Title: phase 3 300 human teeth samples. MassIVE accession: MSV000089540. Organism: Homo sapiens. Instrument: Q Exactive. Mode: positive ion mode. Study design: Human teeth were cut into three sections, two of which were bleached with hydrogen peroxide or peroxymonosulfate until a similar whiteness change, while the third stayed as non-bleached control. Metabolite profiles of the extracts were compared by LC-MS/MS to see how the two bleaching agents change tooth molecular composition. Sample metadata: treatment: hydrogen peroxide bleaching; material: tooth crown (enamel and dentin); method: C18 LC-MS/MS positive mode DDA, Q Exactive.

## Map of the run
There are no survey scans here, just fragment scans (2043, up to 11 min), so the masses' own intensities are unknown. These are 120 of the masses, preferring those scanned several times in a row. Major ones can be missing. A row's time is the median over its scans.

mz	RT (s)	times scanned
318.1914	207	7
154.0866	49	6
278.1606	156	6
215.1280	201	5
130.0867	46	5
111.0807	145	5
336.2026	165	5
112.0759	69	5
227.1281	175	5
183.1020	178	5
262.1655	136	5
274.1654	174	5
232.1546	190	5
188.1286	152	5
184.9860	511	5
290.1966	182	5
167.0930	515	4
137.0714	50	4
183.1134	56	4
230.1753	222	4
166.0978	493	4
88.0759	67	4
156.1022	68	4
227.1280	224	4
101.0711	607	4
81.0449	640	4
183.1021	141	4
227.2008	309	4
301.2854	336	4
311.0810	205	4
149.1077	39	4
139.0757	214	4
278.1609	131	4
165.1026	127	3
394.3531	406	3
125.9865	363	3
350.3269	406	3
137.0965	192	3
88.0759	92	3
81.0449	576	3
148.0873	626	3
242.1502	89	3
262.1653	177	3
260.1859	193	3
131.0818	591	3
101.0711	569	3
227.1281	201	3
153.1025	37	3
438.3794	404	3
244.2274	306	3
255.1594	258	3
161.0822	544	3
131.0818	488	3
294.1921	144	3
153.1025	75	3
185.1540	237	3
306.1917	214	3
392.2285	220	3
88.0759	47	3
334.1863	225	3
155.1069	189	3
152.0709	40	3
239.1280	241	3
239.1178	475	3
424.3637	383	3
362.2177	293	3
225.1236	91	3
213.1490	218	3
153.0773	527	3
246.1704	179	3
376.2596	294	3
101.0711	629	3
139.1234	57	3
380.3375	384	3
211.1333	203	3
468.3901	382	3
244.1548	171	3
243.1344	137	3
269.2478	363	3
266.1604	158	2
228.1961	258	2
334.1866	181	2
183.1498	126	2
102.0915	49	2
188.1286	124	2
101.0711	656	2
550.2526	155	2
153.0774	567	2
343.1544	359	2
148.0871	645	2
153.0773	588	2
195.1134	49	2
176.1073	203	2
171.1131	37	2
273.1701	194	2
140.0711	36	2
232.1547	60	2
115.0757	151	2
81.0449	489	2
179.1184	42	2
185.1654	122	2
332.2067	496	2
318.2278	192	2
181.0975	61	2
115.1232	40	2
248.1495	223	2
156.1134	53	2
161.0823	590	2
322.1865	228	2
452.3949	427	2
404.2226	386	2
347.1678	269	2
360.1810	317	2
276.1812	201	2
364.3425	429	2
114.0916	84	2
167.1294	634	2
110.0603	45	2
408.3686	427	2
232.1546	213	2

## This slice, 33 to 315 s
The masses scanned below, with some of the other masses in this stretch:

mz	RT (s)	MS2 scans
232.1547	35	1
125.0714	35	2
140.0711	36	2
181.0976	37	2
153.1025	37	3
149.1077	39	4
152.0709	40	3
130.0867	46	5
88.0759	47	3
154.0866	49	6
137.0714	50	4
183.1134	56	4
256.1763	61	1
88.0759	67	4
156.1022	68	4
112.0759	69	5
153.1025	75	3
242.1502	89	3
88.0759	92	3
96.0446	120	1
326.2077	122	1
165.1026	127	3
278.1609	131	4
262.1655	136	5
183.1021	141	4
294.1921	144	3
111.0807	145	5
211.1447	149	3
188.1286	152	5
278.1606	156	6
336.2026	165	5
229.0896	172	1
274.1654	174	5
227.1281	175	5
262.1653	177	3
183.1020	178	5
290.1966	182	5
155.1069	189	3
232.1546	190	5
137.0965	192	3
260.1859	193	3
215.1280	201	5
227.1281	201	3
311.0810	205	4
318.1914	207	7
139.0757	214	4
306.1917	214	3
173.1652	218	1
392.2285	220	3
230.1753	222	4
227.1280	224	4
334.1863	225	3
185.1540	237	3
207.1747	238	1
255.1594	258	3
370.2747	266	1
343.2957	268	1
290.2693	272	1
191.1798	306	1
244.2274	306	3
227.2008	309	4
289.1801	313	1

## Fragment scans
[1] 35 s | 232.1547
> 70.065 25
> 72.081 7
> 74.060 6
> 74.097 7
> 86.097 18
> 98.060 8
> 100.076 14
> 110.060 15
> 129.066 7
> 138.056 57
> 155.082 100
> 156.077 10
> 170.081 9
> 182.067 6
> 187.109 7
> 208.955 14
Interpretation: Ion formula C11H22NO4+; adduct and structure open. This scan alone may not settle the call. Much of the strong signal is not assigned to this ion.

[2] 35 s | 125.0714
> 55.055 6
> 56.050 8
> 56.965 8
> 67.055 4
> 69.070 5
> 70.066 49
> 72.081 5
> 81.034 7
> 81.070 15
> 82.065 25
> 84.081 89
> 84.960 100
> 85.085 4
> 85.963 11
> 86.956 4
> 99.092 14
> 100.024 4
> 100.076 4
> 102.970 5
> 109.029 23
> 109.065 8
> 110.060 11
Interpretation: Tentative composition C6H9N2O+. This scan alone may not settle the call. Much of the strong signal is not assigned to this ion.

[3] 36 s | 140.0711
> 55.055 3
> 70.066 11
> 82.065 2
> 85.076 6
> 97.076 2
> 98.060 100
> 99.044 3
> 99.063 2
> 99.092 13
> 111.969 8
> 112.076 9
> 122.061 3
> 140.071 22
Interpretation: Ion formula C7H10NO2+; adduct and structure open. Estimated probability 0.98.
Annotated peaks:
  70.066 = C4H8N+ (loss of C3H2O2)
  98.060 = C5H8NO+ (loss of C2H2O)
  112.076 = C6H10NO+ (loss of CO)
  140.071 = precursor
Possible structures for C7H9NO2 [M+H]+ (probability):
  CC(=O)c1oc(C)nc1C (20%)
  other (80%)

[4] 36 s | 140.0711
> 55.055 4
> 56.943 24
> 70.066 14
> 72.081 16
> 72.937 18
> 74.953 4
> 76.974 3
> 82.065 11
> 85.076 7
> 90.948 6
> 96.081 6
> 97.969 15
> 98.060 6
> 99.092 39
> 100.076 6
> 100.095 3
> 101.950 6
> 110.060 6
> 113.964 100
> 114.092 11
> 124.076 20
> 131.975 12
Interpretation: Ion formula C7H10NO2+; adduct and structure open. This ion alone may not settle the call. Much of the strong signal is not assigned to this ion.

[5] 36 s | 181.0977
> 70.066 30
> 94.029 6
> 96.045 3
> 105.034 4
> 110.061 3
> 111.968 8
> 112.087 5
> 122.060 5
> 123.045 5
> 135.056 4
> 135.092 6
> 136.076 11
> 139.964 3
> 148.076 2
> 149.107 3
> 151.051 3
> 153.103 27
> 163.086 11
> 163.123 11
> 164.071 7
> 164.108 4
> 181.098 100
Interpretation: Ion formula C9H13N2O2+; adduct and structure open. Possibly formed in the source. Estimated probability 0.99.
Annotated peaks:
  70.066 = C4H8N+
  94.029 = C5H4NO+ (loss of C4H9NO)
  96.045 = C5H6NO+ (loss of C4H7NO)
  105.034 = C7H5O+ (loss of C2H8N2O)
  110.061 = C6H8NO+ (loss of C3H5NO)
  122.060 = C7H8NO+ (loss of C2H5NO)
  123.045 = C7H7O2+ (loss of C2H6N2)
  135.056 = C7H7N2O+ (loss of C2H6O)
  135.092 = C8H11N2+ (loss of CH2O2)
  136.076 = C8H10NO+ (loss of CH3NO)
  151.051 = C7H7N2O2+ (loss of C2H6)
  153.103 = C8H13N2O+ (loss of CO)
  163.086 = C9H11N2O+ (loss of H2O)
  164.071 = C9H10NO2+ (loss of NH3)
  181.098 = precursor

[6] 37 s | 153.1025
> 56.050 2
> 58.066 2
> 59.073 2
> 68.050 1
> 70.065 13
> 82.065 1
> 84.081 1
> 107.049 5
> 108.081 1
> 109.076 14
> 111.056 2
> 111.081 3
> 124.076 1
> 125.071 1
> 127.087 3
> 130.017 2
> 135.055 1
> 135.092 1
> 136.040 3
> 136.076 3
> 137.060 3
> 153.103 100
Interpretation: Ion formula C8H13N2O+; adduct and structure open. Estimated probability 0.99.
Annotated peaks:
  56.050 = C3H6N+ (loss of C5H7NO)
  58.066 = C3H8N+ (loss of C5H5NO)
  68.050 = C4H6N+ (loss of C4H7NO)
  70.065 = C4H8N+ (loss of C4H5NO)
  82.065 = C5H8N+ (loss of C3H5NO)
  84.081 = C5H10N+ (loss of C3H3NO)
  107.049 = C7H7O+ (loss of CH6N2)
  108.081 = C7H10N+ (loss of CH3NO)
  109.076 = C6H9N2+ (loss of C2H4O)
  111.056 = C5H7N2O+ (loss of C3H6)
  124.076 = C7H10NO+ (loss of CH3N)
  125.071 = C6H9N2O+ (loss of C2H4)
  127.087 = C6H11N2O+ (loss of C2H2)
  135.092 = C8H11N2+ (loss of H2O)
  136.076 = C8H10NO+ (loss of NH3)
  153.103 = precursor

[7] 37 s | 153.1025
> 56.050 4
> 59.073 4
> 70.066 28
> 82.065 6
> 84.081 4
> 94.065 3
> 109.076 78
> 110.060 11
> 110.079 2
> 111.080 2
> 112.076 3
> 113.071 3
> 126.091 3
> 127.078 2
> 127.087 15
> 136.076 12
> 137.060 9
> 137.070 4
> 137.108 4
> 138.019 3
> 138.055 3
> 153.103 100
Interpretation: Ion formula C8H13N2O+; adduct and structure open. Estimated probability 0.99.
Annotated peaks:
  56.050 = C3H6N+ (loss of C5H7NO)
  70.066 = C4H8N+ (loss of C4H5NO)
  82.065 = C5H8N+ (loss of C3H5NO)
  84.081 = C5H10N+ (loss of C3H3NO)
  109.076 = C6H9N2+ (loss of C2H4O)
  110.060 = C6H8NO+ (loss of C2H5N)
  113.071 = C5H9N2O+ (loss of C3H4)
  126.091 = C7H12NO+ (loss of HCN)
  127.087 = C6H11N2O+ (loss of C2H2)
  136.076 = C8H10NO+ (loss of NH3)
  153.103 = precursor

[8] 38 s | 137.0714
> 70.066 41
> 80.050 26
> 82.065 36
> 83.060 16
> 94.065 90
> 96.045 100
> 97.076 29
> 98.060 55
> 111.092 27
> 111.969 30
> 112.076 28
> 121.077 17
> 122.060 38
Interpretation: Ion formula C7H9N2O+; adduct and structure open. Estimated probability 0.93.
Annotated peaks:
  70.066 = C4H8N+ (loss of C3HNO)
  80.050 = C5H6N+ (loss of C2H3NO)
  82.065 = C5H8N+ (loss of C2HNO)
  83.060 = C4H7N2+ (loss of C3H2O)
  94.065 = C6H8N+ (loss of HNCO)
  96.045 = C5H6NO+ (loss of C2H3N)
  98.060 = C5H8NO+ (loss of C2HN)

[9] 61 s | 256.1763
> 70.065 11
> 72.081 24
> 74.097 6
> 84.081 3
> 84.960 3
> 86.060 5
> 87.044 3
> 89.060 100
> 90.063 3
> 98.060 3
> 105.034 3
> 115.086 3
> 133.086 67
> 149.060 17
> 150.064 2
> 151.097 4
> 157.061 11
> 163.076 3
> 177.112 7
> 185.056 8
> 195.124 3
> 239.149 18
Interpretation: Ion formula C10H26NO6+; adduct and structure open. Estimated probability 0.99. Class: Organooxygen compounds.
Annotated peaks:
  89.060 = C4H9O2+
  133.086 = C6H13O3+
  151.097 = C6H15O4+
  177.112 = C8H17O4+
  239.149 = C10H23O6+ (loss of NH3)

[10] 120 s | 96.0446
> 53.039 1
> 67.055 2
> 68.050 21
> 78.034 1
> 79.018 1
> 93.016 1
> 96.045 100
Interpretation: Ion formula C5H6NO+; adduct and structure open. Estimated probability 1.00.
Annotated peaks:
  53.039 = C4H5+ (loss of HNCO)
  68.050 = C4H6N+ (loss of CO)
  78.034 = C5H4N+ (loss of H2O)
  79.018 = C5H3O+ (loss of NH3)
  96.045 = precursor

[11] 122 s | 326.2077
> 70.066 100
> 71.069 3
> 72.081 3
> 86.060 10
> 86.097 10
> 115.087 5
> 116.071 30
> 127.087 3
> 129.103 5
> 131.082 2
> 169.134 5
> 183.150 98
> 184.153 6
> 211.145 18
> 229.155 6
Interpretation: Ion C16H28N3O4+, likely [M+H]+ of C16H27N3O4; structure open. Estimated probability 0.97. Class: Carboxylic acids and derivatives.
Annotated peaks:
  70.066 = C4H8N+
  86.060 = C4H8NO+
  86.097 = C5H12N+
  115.087 = C5H11N2O+
  116.071 = C5H10NO2+
  129.103 = C6H13N2O+
  169.134 = C9H17N2O+
  183.150 = C10H19N2O+
  211.145 = C11H19N2O2+
  229.155 = C11H21N2O3+ (loss of C5H7NO)
Possible structures for C16H27N3O4 [M+H]+ (probability):
  Pro-Leu-Pro, CC(C)CC(NC(=O)C1CCCN1)C(=O)N1CCCC1C(=O)O (21%)
  Pro-Ile-Pro, CCC(C)C(NC(=O)C1CCCN1)C(=O)N1CCCC1C(=O)O (18%)
  other (61%)

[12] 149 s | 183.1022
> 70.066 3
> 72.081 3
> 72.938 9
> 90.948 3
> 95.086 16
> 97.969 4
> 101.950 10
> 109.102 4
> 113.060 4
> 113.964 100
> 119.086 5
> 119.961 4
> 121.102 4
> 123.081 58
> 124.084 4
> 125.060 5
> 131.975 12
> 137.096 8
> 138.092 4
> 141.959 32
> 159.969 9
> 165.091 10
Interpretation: Ion C10H15O3+, likely [M+H]+ of C10H14O3; structure open. Much of the strong signal is not assigned to this ion.

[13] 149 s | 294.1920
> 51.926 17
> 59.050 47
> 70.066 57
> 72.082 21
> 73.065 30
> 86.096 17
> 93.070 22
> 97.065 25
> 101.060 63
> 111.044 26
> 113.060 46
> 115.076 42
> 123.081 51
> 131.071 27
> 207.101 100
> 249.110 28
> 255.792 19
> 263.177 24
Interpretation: Tentative composition C13H28NO6+. This ion alone may not settle the call. Estimated probability 0.56.
Annotated peaks:
  59.050 = C3H7O+
  70.066 = C4H8N+
  72.082 = C4H10N+
  73.065 = C4H9O+
  86.096 = C5H12N+
  93.070 = C7H9+
  97.065 = C6H9O+
  101.060 = C5H9O2+
  111.044 = C6H7O2+
  113.060 = C6H9O2+
  115.076 = C6H11O2+
  123.081 = C8H11O+
  131.071 = C6H11O3+

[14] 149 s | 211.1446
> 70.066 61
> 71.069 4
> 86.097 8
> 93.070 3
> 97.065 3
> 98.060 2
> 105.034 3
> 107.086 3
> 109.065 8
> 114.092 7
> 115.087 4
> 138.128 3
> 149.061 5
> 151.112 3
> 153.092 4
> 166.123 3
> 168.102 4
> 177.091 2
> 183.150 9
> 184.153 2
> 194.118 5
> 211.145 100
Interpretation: [M+H]+ of C11H18N2O2. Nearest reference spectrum Cyclo(proline-leucine), CC(C)CC1NC(=O)C2CCCN2C1=O; the fit is partial, so an isomer is as likely. Compound class: Carboxylic acids and derivatives.
Annotated peaks:
  70.066 = C4H8N+
  86.097 = C5H12N+
  114.092 = C6H12NO+ (loss of C5H7NO)
  138.128 = C9H16N+ (loss of C2H3NO2)
  166.123 = C10H16NO+ (loss of CH3NO)
  183.150 = C10H19N2O+ (loss of CO)
  211.145 = precursor

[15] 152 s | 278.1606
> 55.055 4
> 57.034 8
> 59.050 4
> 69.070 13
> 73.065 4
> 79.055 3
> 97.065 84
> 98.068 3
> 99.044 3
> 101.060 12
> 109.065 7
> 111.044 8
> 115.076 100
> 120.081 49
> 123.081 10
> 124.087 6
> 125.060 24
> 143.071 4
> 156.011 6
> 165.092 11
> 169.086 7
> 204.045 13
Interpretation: Tentative composition C12H24NO6+. This scan alone may not settle the call. Estimated probability 0.88.
Annotated peaks:
  57.034 = C3H5O+
  69.070 = C5H9+
  73.065 = C4H9O+
  97.065 = C6H9O+
  101.060 = C5H9O2+
  109.065 = C7H9O+
  111.044 = C6H7O2+
  115.076 = C6H11O2+
  123.081 = C8H11O+
  125.060 = C7H9O2+
  143.071 = C7H11O3+
  165.092 = C10H13O2+
  169.086 = C9H13O3+

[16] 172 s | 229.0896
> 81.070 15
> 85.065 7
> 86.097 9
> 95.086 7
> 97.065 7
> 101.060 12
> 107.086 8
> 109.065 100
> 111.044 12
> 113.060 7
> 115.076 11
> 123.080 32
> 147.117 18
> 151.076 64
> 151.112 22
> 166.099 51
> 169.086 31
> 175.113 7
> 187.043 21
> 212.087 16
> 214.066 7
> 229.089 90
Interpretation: Ion C11H17O3S+, likely [M+H]+ of C11H16O3S; structure open. Estimated probability 0.98.
Annotated peaks:
  81.070 = C6H9+
  85.065 = C5H9O+
  95.086 = C7H11+
  97.065 = C6H9O+
  101.060 = C5H9O2+
  107.086 = C8H11+
  109.065 = C7H9O+
  111.044 = C6H7O2+
  113.060 = C6H9O2+
  115.076 = C6H11O2+
  123.080 = C8H11O+
  147.117 = C11H15+ (loss of H2O3S)
  151.076 = C9H11O2+ (loss of C2H6OS)
  151.112 = C10H15O+ (loss of CH2O2S)
  166.099 = C10H14O2+•
  169.086 = C9H13O3+ (loss of C2H4S)
  187.043 = C8H11O3S+ (loss of C3H6)
  212.087 = C11H16O2S+•
  229.089 = precursor

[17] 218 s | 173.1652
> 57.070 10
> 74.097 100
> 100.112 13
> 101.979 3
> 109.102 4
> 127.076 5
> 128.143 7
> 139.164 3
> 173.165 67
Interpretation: Ion C9H21N2O+, likely [M+H]+ of C9H20N2O; structure open. Estimated probability 0.97.
Annotated peaks:
  57.070 = C4H9+
  74.097 = C4H12N+ (loss of C5H9NO)
  100.112 = C6H14N+ (loss of C3H7NO)
  109.102 = C8H13+
  128.143 = C8H18N+ (loss of CH3NO)
  173.165 = precursor

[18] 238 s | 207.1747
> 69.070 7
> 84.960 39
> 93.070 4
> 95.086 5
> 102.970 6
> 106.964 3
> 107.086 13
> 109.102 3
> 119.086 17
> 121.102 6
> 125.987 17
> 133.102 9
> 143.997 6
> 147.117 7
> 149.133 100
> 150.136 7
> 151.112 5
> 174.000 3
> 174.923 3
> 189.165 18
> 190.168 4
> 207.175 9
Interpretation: Ion formula C14H23O+; adduct and structure open. Estimated probability 1.00.
Annotated peaks:
  69.070 = C5H9+
  95.086 = C7H11+
  107.086 = C8H11+
  119.086 = C9H11+ (loss of C5H12O)
  121.102 = C9H13+ (loss of C5H10O)
  133.102 = C10H13+ (loss of C4H10O)
  147.117 = C11H15+ (loss of C3H8O)
  149.133 = C11H17+ (loss of C3H6O)
  151.112 = C10H15O+ (loss of C4H8)
  189.165 = C14H21+ (loss of H2O)
  207.175 = precursor
Possible structures for C14H22O [M+H]+ (probability):
  alpha-Irone, CC(=O)C=CC1C(C)=CCC(C)C1(C)C (16%)
  C=C1CCCC2(C)CCC(CC(C)=O)C12 (4%)
  other (80%)

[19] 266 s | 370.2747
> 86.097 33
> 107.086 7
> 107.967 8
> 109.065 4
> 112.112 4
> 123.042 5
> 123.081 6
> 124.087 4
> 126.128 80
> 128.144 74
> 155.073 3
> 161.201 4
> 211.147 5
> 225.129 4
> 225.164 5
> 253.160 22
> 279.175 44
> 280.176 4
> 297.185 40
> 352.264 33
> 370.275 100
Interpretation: Tentative composition C24H36NO2+. Estimated probability 0.76.
Annotated peaks:
  86.097 = C5H12N+
  107.086 = C8H11+
  109.065 = C7H9O+
  112.112 = C7H14N+
  123.081 = C8H11O+
  126.128 = C8H16N+
  128.144 = C8H18N+
  225.164 = C17H21+
  253.160 = C18H21O+
  297.185 = C20H25O2+ (loss of C4H11N)
  352.264 = C24H34NO+ (loss of H2O)
  370.275 = precursor

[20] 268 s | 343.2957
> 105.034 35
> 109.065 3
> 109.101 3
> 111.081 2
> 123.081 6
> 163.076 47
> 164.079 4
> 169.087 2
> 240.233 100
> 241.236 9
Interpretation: Ion formula C19H39N2O3+; adduct and structure open. Estimated probability 1.00. Class: Carboxylic acids and derivatives.
Annotated peaks:
  105.034 = C7H5O+
  123.081 = C8H11O+
  163.076 = C10H11O2+
  240.233 = C15H30NO+

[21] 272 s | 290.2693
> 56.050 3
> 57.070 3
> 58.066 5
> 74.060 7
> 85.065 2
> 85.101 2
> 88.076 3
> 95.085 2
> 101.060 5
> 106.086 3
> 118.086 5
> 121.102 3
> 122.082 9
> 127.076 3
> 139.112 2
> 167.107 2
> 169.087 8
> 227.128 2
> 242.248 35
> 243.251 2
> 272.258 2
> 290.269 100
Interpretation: Ion formula C16H36NO3+; adduct and structure open. Estimated probability 0.91.
Annotated peaks:
  56.050 = C3H6N+
  57.070 = C4H9+
  58.066 = C3H8N+
  74.060 = C3H8NO+
  85.065 = C5H9O+
  85.101 = C6H13+
  88.076 = C4H10NO+
  95.085 = C7H11+
  101.060 = C5H9O2+
  106.086 = C4H12NO2+
  118.086 = C5H12NO2+
  121.102 = C9H13+
  122.082 = C4H12NO3+
  127.076 = C7H11O2+
  139.112 = C9H15O+
  242.248 = C15H32NO+ (loss of CH4O2)
  290.269 = precursor

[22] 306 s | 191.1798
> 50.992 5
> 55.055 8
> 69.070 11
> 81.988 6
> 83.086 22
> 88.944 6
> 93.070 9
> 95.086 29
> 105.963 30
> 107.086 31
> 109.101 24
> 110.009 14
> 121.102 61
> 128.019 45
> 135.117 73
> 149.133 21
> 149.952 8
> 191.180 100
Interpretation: Ion formula C14H23+; adduct and structure open. Estimated probability 1.00.
Annotated peaks:
  55.055 = C4H7+
  69.070 = C5H9+
  83.086 = C6H11+
  93.070 = C7H9+ (loss of C7H14)
  95.086 = C7H11+ (loss of C7H12)
  107.086 = C8H11+ (loss of C6H12)
  109.101 = C8H13+ (loss of C6H10)
  121.102 = C9H13+ (loss of C5H10)
  135.117 = C10H15+ (loss of C4H8)
  149.133 = C11H17+ (loss of C3H6)
  191.180 = precursor

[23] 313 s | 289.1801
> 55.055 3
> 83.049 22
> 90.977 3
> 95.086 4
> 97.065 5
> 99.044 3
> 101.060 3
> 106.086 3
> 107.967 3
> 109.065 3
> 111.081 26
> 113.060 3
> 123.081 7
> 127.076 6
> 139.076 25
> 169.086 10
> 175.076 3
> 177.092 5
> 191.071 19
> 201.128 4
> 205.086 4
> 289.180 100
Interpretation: Ion formula C18H25O3+; adduct and structure open. Estimated probability 0.99.
Annotated peaks:
  55.055 = C4H7+
  83.049 = C5H7O+
  95.086 = C7H11+
  97.065 = C6H9O+
  99.044 = C5H7O2+
  101.060 = C5H9O2+
  109.065 = C7H9O+
  111.081 = C7H11O+
  113.060 = C6H9O2+
  123.081 = C8H11O+
  127.076 = C7H11O2+
  139.076 = C8H11O2+
  169.086 = C9H13O3+
  175.076 = C11H11O2+
  177.092 = C11H13O2+
  191.071 = C11H11O3+ (loss of C7H14)
  201.128 = C14H17O+ (loss of C4H8O2)
  205.086 = C12H13O3+ (loss of C6H12)
  289.180 = precursor

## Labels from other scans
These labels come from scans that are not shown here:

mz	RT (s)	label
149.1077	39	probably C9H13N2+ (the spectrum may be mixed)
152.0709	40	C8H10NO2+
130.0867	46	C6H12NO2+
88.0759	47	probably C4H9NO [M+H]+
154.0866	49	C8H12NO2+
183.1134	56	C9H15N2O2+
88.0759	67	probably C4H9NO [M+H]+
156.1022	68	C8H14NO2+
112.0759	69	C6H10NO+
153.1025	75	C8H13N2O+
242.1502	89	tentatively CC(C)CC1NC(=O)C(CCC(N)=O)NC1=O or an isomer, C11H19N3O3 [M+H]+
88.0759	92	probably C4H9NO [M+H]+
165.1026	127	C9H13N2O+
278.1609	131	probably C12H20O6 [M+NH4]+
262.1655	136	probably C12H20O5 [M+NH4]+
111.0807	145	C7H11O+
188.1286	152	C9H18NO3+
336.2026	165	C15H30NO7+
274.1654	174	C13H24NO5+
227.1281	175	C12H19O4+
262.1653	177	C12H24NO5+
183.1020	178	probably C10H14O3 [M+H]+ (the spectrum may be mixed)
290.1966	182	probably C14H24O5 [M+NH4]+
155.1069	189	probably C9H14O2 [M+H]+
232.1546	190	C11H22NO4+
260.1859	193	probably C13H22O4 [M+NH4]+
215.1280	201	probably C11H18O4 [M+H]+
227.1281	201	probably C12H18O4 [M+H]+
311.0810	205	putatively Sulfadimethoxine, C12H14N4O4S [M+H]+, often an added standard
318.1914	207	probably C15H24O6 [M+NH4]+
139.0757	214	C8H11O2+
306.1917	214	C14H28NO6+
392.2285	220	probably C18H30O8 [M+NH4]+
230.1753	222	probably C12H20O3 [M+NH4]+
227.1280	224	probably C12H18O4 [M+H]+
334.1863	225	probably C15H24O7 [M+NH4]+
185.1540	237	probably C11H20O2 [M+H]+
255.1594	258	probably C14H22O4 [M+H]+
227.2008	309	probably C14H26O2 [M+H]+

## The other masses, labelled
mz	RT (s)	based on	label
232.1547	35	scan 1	probably C11H22NO4+ (the spectrum may be mixed)
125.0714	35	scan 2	tentatively C6H9N2O+ (the spectrum may be mixed)
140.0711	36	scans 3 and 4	C7H10NO2+
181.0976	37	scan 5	C9H13N2O2+
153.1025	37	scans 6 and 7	C8H13N2O+
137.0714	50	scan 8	C7H9N2O+
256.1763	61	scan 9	C10H26NO6+
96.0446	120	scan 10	C5H6NO+
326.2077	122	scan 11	probably C16H27N3O4 [M+H]+
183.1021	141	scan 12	probably C10H14O3 [M+H]+ (the spectrum may be mixed)
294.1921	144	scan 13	tentatively C13H28NO6+
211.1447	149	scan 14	tentatively Cyclo(proline-leucine) or an isomer, C11H18N2O2 [M+H]+
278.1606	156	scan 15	tentatively C12H24NO6+
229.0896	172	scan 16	probably C11H16O3S [M+H]+
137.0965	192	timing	probably [M+H-H2O]+ of the molecule that gives 155.1069 (C9H14O2)
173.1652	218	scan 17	probably C9H20N2O [M+H]+
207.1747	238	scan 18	C14H23O+
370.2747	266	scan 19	tentatively C24H36NO2+
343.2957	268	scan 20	C19H39N2O3+
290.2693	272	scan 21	C16H36NO3+
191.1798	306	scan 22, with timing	probably [M+H-2H2O]+ of the molecule that gives 227.2008 (C14H26O2)
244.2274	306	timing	probably [M+NH4]+ of the molecule that gives 227.2008 (C14H26O2)
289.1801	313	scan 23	C18H25O3+

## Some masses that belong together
- At 189 s, 2 masses probably come from one molecule, C9H14O2: 155.1069 [M+H]+ and 137.0965 [M+H-H2O]+.
- At 309 s, 3 masses probably come from one molecule, C14H26O2: 227.2008 [M+H]+, 244.2274 [M+NH4]+ and 191.1798 [M+H-2H2O]+.